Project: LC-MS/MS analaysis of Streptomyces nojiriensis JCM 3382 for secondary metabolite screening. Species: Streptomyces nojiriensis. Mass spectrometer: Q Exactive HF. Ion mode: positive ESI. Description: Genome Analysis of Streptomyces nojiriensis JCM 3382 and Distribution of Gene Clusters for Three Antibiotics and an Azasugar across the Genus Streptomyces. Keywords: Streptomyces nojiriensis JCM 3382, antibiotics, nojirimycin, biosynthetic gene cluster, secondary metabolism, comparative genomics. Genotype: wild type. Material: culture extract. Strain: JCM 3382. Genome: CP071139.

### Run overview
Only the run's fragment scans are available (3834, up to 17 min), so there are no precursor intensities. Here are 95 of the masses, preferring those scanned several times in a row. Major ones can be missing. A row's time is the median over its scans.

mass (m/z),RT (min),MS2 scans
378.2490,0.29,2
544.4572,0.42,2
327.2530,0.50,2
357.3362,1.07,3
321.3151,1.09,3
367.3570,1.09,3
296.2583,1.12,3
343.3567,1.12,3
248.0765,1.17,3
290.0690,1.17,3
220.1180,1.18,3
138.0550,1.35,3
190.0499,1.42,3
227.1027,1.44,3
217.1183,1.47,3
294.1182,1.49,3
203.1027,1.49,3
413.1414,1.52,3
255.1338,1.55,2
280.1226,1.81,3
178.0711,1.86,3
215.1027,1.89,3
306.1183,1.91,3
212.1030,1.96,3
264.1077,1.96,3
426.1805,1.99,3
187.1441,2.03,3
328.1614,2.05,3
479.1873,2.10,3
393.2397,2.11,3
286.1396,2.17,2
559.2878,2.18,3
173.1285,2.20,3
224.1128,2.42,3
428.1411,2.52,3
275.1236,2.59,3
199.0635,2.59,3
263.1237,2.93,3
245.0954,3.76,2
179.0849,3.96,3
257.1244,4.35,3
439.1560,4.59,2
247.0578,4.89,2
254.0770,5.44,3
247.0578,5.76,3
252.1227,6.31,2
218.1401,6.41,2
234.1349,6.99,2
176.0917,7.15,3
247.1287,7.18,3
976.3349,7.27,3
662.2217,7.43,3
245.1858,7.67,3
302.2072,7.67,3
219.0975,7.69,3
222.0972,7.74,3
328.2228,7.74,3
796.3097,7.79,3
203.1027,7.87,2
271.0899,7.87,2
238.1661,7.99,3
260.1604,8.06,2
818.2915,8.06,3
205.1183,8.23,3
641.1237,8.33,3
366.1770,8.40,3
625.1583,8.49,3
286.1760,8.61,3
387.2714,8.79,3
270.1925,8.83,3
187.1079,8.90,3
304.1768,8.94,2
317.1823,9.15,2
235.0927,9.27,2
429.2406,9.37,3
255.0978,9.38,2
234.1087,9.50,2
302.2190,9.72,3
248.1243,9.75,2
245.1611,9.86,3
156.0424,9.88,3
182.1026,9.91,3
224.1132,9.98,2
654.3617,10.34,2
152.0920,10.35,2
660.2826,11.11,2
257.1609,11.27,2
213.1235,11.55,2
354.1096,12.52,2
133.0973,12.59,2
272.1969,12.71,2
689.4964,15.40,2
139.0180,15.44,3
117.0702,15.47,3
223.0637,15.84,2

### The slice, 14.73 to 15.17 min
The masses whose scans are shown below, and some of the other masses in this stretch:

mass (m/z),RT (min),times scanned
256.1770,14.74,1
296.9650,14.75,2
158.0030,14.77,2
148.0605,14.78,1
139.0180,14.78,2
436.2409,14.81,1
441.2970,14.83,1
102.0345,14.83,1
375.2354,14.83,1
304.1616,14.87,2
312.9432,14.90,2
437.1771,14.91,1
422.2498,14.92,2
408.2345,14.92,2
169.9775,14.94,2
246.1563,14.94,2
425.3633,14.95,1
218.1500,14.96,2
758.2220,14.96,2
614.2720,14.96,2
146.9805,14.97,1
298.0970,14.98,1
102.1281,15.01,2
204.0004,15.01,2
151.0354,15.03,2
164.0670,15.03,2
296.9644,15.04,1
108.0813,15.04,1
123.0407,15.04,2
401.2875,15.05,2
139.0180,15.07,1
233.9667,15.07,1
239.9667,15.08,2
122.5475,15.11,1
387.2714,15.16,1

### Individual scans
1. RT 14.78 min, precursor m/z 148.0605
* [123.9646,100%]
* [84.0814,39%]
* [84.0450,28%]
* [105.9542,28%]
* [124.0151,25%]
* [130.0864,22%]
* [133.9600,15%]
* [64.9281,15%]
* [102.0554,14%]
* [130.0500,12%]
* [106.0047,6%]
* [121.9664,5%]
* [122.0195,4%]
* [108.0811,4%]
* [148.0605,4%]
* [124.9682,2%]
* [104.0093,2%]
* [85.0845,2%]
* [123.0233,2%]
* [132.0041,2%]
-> Ion formula C5H10NO4+; adduct and structure open. Much of the strong signal is not assigned to this ion.

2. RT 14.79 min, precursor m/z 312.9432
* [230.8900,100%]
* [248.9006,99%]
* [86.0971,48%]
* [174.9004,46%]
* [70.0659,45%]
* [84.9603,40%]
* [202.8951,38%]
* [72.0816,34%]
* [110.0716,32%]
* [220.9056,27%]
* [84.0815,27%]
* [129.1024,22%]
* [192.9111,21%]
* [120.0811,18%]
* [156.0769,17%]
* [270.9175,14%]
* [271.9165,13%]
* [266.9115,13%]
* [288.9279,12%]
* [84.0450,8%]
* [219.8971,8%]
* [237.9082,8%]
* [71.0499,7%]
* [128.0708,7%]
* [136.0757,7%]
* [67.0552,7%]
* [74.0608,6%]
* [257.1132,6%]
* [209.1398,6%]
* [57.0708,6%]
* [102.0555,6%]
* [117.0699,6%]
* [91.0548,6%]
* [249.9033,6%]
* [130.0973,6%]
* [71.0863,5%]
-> Low-mass fragments fit 110.0716 C5H8N3+, 102.0555 C4H8NO2+, 91.0548 C7H7+, 86.0971 C5H12N+, 84.0450 C4H6NO+.

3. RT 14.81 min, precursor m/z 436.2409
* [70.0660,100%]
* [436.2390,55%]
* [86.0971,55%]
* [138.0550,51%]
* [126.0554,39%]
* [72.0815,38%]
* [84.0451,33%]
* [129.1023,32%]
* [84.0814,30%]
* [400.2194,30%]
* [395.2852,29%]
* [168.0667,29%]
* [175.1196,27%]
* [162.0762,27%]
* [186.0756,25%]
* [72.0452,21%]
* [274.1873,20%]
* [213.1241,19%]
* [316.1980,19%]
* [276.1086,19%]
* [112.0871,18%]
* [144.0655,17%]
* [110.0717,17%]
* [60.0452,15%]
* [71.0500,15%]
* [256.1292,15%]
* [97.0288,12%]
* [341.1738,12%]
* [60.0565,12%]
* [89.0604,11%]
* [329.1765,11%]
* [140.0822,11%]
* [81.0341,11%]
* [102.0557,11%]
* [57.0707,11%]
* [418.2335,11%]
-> Low-mass fragments fit 162.0762 C6H12NO4+, 144.0655 C6H10NO3+, 140.0822 C6H10N3O+, 138.0550 C7H8NO2+, 129.1023 C6H13N2O+, 126.0554 C6H8NO2+, 112.0871 C5H10N3+, 110.0717 C5H8N3+, 102.0557 C4H8NO2+, 97.0288 C5H5O2+, 89.0604 C4H9O2+, 86.0971 C5H12N+, 84.0814 C5H10N+, 84.0451 C4H6NO+, 81.0341 C5H5O+.

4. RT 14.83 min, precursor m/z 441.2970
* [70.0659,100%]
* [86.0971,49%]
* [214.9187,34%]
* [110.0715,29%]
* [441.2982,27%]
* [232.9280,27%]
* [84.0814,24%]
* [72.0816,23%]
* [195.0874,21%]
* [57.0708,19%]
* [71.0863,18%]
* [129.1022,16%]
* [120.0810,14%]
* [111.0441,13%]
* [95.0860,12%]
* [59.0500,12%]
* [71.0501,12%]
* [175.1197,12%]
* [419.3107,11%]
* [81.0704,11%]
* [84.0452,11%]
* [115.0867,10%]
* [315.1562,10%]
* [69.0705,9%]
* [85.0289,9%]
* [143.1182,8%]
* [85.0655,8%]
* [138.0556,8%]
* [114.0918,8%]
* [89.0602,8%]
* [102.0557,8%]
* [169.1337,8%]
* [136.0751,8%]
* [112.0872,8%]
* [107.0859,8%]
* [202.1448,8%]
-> Low-mass fragments fit 169.1337 C9H17N2O+, 143.1182 C7H15N2O+, 138.0556 C7H8NO2+, 129.1022 C6H13N2O+, 120.0810 C8H10N+, 115.0867 C5H11N2O+, 114.0918 C6H12NO+, 112.0872 C5H10N3+, 111.0441 C6H7O2+, 110.0715 C5H8N3+, 107.0859 C8H11+, 95.0860 C7H11+, 89.0602 C4H9O2+, 86.0971 C5H12N+, 85.0289 C4H5O2+, 84.0814 C5H10N+, 81.0704 C6H9+, 69.0705 C5H9+.

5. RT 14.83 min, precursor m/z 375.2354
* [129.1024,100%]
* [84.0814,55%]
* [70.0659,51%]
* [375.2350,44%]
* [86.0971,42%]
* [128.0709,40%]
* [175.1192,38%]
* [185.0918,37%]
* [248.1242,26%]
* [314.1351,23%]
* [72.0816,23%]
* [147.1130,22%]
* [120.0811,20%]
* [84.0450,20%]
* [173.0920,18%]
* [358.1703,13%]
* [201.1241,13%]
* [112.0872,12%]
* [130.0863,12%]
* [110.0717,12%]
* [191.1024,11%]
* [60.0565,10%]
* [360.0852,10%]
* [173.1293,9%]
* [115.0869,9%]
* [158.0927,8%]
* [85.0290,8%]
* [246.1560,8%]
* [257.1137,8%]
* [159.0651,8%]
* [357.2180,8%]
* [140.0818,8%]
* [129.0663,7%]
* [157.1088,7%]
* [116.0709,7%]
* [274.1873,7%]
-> Ion C15H31N6O5+, likely [M+H]+ of C15H30N6O5; structure open.
Peak formulas, by exact mass:
- 70.0659 = C4H8N+
- 72.0816 = C4H10N+
- 84.0450 = C4H6NO+
- 84.0814 = C5H10N+
- 85.0290 = C4H5O2+
- 86.0971 = C5H12N+
- 110.0717 = C5H8N3+
- 112.0872 = C5H10N3+
- 115.0869 = C5H11N2O+
- 116.0709 = C5H10NO2+
- 120.0811 = C8H10N+
- 128.0709 = C6H10NO2+
- 129.0663 = C5H9N2O2+
- 129.1024 = C6H13N2O+
- 130.0863 = C6H12NO2+
- 140.0818 = C6H10N3O+
- 147.1130 = C6H15N2O2+
- 157.1088 = C6H13N4O+
- 158.0927 = C6H12N3O2+
- 159.0651 = C7H11O4+
- 173.0920 = C7H13N2O3+
- 173.1293 = C8H17N2O2+
- 175.1192 = C6H15N4O2+
- 185.0918 = C8H13N2O3+
- 191.1024 = C7H15N2O4+
- 201.1241 = C9H17N2O3+
- 246.1560 = C9H20N5O3+
- 248.1242 = C9H18N3O5+
- 257.1137 = C11H17N2O5+
- 274.1873 = C11H24N5O3+
- 375.2350 = C15H31N6O5+ precursor

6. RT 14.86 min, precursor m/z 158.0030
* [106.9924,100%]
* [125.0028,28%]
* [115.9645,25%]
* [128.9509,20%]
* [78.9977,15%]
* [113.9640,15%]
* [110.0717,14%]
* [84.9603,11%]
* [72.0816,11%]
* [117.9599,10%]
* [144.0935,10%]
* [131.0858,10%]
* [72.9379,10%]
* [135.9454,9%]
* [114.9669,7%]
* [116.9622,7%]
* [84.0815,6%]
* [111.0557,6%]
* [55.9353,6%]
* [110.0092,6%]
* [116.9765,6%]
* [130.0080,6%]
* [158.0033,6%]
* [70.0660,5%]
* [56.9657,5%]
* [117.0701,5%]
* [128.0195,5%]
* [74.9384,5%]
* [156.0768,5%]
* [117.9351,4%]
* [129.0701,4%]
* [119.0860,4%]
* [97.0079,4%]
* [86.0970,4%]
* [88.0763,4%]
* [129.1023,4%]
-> Not annotated.

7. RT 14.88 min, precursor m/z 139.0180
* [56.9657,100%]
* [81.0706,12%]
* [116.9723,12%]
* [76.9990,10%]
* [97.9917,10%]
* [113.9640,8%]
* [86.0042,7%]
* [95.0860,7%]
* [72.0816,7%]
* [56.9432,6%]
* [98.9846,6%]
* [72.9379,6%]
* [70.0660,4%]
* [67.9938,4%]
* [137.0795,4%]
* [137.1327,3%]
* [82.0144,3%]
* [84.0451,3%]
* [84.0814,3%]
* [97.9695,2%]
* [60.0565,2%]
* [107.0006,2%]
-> No annotation.

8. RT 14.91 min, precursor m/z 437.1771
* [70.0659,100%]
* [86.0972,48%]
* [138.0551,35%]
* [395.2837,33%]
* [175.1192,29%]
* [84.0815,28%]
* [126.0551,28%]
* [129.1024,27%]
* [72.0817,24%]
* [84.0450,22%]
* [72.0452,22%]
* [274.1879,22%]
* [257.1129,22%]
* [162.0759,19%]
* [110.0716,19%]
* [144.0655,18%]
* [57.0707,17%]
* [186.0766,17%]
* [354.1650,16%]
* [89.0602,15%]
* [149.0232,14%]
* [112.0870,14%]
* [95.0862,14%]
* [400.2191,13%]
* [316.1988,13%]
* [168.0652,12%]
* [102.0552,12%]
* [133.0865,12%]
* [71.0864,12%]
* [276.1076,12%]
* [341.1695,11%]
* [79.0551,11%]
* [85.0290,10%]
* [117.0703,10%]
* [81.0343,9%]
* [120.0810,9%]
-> Low-mass fragments fit 144.0655 C6H10NO3+, 138.0551 C7H8NO2+, 133.0865 C6H13O3+, 129.1024 C6H13N2O+, 126.0551 C6H8NO2+, 120.0810 C8H10N+, 117.0703 C9H9+, 112.0870 C5H10N3+, 110.0716 C5H8N3+, 102.0552 C4H8NO2+, 95.0862 C7H11+, 89.0602 C4H9O2+, 85.0290 C4H5O2+, 84.0815 C5H10N+, 84.0450 C4H6NO+.

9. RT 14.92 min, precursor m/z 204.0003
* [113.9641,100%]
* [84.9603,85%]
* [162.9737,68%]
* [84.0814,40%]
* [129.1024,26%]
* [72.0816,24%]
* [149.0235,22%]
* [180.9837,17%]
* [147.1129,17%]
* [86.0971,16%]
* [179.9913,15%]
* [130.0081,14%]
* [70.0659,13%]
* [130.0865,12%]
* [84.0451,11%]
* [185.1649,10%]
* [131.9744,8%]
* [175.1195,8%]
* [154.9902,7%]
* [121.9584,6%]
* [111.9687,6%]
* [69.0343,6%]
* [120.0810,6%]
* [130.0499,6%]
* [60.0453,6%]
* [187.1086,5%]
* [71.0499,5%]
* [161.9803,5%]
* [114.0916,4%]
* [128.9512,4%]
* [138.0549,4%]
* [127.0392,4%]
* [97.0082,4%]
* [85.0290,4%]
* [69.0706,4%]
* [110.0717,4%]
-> Not annotated.

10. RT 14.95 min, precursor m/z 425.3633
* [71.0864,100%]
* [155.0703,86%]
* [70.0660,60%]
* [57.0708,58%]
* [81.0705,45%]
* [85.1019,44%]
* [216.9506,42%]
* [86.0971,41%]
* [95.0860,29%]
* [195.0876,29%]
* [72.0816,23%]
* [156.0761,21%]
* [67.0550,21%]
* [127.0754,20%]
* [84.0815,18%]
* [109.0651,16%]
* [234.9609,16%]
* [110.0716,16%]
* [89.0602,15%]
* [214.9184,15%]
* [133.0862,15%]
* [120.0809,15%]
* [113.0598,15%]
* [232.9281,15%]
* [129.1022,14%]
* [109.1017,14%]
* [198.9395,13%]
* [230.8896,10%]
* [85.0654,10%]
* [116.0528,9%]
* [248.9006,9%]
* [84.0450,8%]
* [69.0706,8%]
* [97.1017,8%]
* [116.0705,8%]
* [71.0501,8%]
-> Low-mass fragments fit 155.0703 C8H11O3+, 133.0862 C6H13O3+, 129.1022 C6H13N2O+, 127.0754 C7H11O2+, 120.0809 C8H10N+, 116.0705 C5H10NO2+, 113.0598 C6H9O2+, 110.0716 C5H8N3+, 109.1017 C8H13+, 109.0651 C7H9O+, 97.1017 C7H13+, 95.0860 C7H11+, 89.0602 C4H9O2+, 86.0971 C5H12N+, 85.1019 C6H13+, 85.0654 C5H9O+, 84.0450 C4H6NO+, 81.0705 C6H9+.

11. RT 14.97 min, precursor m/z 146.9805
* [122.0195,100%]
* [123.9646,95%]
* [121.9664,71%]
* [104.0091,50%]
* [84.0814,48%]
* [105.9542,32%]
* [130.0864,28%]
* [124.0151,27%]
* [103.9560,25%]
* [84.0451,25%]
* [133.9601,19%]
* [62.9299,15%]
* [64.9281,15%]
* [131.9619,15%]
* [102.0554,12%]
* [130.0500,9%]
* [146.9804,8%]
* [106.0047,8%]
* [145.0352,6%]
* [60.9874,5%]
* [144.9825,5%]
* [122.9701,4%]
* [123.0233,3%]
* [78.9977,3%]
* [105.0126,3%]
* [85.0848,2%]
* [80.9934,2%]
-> Not annotated.

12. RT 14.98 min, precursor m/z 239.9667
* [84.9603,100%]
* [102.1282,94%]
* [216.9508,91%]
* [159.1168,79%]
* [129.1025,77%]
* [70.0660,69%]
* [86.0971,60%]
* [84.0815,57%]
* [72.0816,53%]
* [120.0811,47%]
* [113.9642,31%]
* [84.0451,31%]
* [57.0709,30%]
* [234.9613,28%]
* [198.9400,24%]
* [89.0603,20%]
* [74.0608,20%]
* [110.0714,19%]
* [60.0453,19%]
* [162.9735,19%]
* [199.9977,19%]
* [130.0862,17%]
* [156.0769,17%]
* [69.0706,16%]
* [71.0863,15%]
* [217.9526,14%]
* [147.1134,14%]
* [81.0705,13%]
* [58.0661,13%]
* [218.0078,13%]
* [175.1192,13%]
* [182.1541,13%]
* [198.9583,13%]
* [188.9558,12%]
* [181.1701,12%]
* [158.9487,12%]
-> Unassigned.

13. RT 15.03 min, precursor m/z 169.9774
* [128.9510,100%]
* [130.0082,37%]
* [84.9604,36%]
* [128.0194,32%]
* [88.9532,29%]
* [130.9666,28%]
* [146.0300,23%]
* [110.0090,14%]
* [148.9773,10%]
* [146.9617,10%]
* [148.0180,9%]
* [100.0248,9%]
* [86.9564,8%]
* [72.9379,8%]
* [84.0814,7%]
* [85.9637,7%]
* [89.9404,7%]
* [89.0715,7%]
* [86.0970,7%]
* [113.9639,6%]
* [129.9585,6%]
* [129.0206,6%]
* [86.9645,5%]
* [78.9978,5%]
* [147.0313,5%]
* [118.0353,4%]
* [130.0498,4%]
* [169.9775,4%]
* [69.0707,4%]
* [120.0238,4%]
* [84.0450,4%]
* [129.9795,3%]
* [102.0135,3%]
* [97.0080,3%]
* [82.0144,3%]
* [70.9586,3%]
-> Likely inorganic or metal-containing ion.

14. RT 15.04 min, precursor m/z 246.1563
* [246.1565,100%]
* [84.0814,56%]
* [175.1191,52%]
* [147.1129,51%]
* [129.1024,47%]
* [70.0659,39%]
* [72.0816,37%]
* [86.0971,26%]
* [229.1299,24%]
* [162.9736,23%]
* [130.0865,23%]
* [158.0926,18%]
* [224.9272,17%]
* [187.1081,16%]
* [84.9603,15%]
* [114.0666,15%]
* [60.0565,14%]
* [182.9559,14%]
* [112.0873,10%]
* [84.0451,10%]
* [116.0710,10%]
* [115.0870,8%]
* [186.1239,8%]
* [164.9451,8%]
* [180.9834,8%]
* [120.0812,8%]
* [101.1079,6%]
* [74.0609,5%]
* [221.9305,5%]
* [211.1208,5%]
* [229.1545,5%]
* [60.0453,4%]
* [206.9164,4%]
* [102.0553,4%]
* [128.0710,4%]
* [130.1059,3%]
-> Ion C9H20N5O3+, likely [M+H]+ of C9H19N5O3; structure open.
Peak formulas, by exact mass:
- 60.0453 = C2H6NO+
- 70.0659 = C4H8N+
- 72.0816 = C4H10N+
- 74.0609 = C3H8NO+
- 84.0451 = C4H6NO+
- 84.0814 = C5H10N+
- 86.0971 = C5H12N+
- 101.1079 = C5H13N2+
- 102.0553 = C4H8NO2+
- 112.0873 = C5H10N3+
- 114.0666 = C4H8N3O+
- 115.0870 = C5H11N2O+
- 116.0710 = C5H10NO2+
- 128.0710 = C6H10NO2+
- 129.1024 = C6H13N2O+
- 130.0865 = C6H12NO2+
- 147.1129 = C6H15N2O2+ (loss of C3H5N3O)
- 158.0926 = C6H12N3O2+ (loss of C3H8N2O)
- 175.1191 = C6H15N4O2+ (loss of C3H5NO)
- 186.1239 = C8H16N3O2+ (loss of CH4N2O)
- 187.1081 = C8H15N2O3+ (loss of CH5N3)
- 229.1299 = C9H17N4O3+ (loss of NH3)
- 246.1565 = C9H20N5O3+ precursor
Structure candidates for C9H19N5O3 [M+H]+, most likely first:
- 0.22 alanylarginine, CC(N)C(=O)NC(CCCN=C(N)N)C(=O)O
- 0.13 Arginylalanine, CC(NC(=O)C(N)CCCNC(=N)N)C(=O)O
- 0.65 not listed

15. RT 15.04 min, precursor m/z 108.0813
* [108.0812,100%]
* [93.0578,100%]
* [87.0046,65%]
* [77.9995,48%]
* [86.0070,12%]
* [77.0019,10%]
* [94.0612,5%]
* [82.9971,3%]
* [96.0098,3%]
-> [M+H]+ of C7H9N; probably N-Methylaniline, CNc1ccccc1 or a near isomer.

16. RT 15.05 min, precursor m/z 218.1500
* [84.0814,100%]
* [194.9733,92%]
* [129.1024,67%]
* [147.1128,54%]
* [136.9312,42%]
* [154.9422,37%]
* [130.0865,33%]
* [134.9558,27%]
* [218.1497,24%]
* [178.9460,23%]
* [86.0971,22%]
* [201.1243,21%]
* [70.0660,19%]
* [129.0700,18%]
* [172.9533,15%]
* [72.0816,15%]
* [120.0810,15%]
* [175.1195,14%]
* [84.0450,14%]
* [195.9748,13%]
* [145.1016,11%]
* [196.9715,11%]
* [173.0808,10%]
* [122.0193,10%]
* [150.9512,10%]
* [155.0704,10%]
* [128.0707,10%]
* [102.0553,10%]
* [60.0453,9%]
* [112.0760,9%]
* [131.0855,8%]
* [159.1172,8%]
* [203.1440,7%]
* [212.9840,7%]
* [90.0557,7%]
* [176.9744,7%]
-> Ion formula C9H20N3O3+; adduct and structure open.
Peak formulas, by exact mass:
- 60.0453 = C2H6NO+
- 70.0660 = C4H8N+
- 72.0816 = C4H10N+
- 84.0450 = C4H6NO+
- 84.0814 = C5H10N+
- 86.0971 = C5H12N+
- 90.0557 = C3H8NO2+
- 102.0553 = C4H8NO2+
- 112.0760 = C6H10NO+
- 120.0810 = C8H10N+
- 128.0707 = C6H10NO2+ (loss of C3H10N2O)
- 129.1024 = C6H13N2O+ (loss of C3H7NO2)
- 130.0865 = C6H12NO2+ (loss of C3H8N2O)
- 147.1128 = C6H15N2O2+ (loss of C3H5NO)
- 201.1243 = C9H17N2O3+ (loss of NH3)
- 218.1497 = C9H20N3O3+ precursor

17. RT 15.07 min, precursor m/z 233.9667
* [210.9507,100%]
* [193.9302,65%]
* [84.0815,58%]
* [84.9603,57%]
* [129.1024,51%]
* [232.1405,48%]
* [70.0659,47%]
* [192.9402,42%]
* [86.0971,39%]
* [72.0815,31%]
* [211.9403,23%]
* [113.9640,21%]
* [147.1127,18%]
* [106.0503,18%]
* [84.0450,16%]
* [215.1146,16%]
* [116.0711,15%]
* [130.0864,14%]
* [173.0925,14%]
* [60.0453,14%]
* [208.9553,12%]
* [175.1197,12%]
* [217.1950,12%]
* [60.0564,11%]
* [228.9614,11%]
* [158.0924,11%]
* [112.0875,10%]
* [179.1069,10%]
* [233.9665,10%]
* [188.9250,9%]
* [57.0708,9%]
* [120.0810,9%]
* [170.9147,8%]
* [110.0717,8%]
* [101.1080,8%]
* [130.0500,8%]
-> Unassigned.

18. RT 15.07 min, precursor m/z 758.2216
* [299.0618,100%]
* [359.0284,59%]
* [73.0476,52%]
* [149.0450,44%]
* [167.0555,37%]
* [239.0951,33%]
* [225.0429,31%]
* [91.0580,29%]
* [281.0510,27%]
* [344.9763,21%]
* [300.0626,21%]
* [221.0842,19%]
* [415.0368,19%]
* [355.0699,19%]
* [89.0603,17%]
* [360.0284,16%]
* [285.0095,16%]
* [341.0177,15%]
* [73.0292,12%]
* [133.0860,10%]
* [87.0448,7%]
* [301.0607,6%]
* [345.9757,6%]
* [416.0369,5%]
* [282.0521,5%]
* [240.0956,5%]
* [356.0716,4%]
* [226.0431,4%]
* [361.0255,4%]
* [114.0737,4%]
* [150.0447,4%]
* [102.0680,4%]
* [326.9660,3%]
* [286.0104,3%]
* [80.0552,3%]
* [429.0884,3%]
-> Low-mass fragments fit 149.0450 C5H9O5+, 133.0860 C6H13O3+, 89.0603 C4H9O2+, 87.0448 C4H7O2+.

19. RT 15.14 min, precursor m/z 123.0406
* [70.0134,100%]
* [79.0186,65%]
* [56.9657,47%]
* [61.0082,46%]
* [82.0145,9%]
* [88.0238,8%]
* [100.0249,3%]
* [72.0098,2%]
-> Likely magnesium adduct ion: MgC4H7N2O+.

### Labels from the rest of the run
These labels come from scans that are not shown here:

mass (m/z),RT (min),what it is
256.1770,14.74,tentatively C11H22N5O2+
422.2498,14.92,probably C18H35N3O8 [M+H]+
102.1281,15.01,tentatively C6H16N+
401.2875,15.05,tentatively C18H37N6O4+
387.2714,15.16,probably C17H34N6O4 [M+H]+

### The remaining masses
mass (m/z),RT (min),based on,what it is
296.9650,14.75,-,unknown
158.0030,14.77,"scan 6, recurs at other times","unknown (perhaps background, or a peak's tail)"
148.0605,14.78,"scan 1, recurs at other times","probably C5H10NO4+ (the spectrum may be mixed) (perhaps background, or a peak's tail)"
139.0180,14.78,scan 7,unknown
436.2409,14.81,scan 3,unknown
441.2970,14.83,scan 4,unknown
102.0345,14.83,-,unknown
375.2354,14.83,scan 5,probably C15H30N6O5 [M+H]+
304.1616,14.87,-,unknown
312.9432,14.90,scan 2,unknown
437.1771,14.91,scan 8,unknown
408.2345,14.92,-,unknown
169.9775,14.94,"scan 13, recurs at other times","probably an inorganic or metal-containing ion (perhaps background, or a peak's tail)"
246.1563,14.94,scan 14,probably C9H19N5O3 [M+H]+
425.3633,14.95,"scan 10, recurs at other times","unknown (perhaps background, or a peak's tail)"
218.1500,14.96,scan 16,C9H20N3O3+
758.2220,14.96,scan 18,unknown
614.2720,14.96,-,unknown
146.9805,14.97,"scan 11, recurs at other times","unknown (perhaps background, or a peak's tail)"
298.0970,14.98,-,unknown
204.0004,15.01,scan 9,unknown
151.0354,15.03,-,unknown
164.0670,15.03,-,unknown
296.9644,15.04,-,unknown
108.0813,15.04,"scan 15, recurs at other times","likely N-Methylaniline or an isomer, C7H9N [M+H]+ (perhaps background, or a peak's tail)"
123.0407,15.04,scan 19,probably a magnesium adduct ion
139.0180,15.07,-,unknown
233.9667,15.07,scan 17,unknown
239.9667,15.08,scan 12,unknown
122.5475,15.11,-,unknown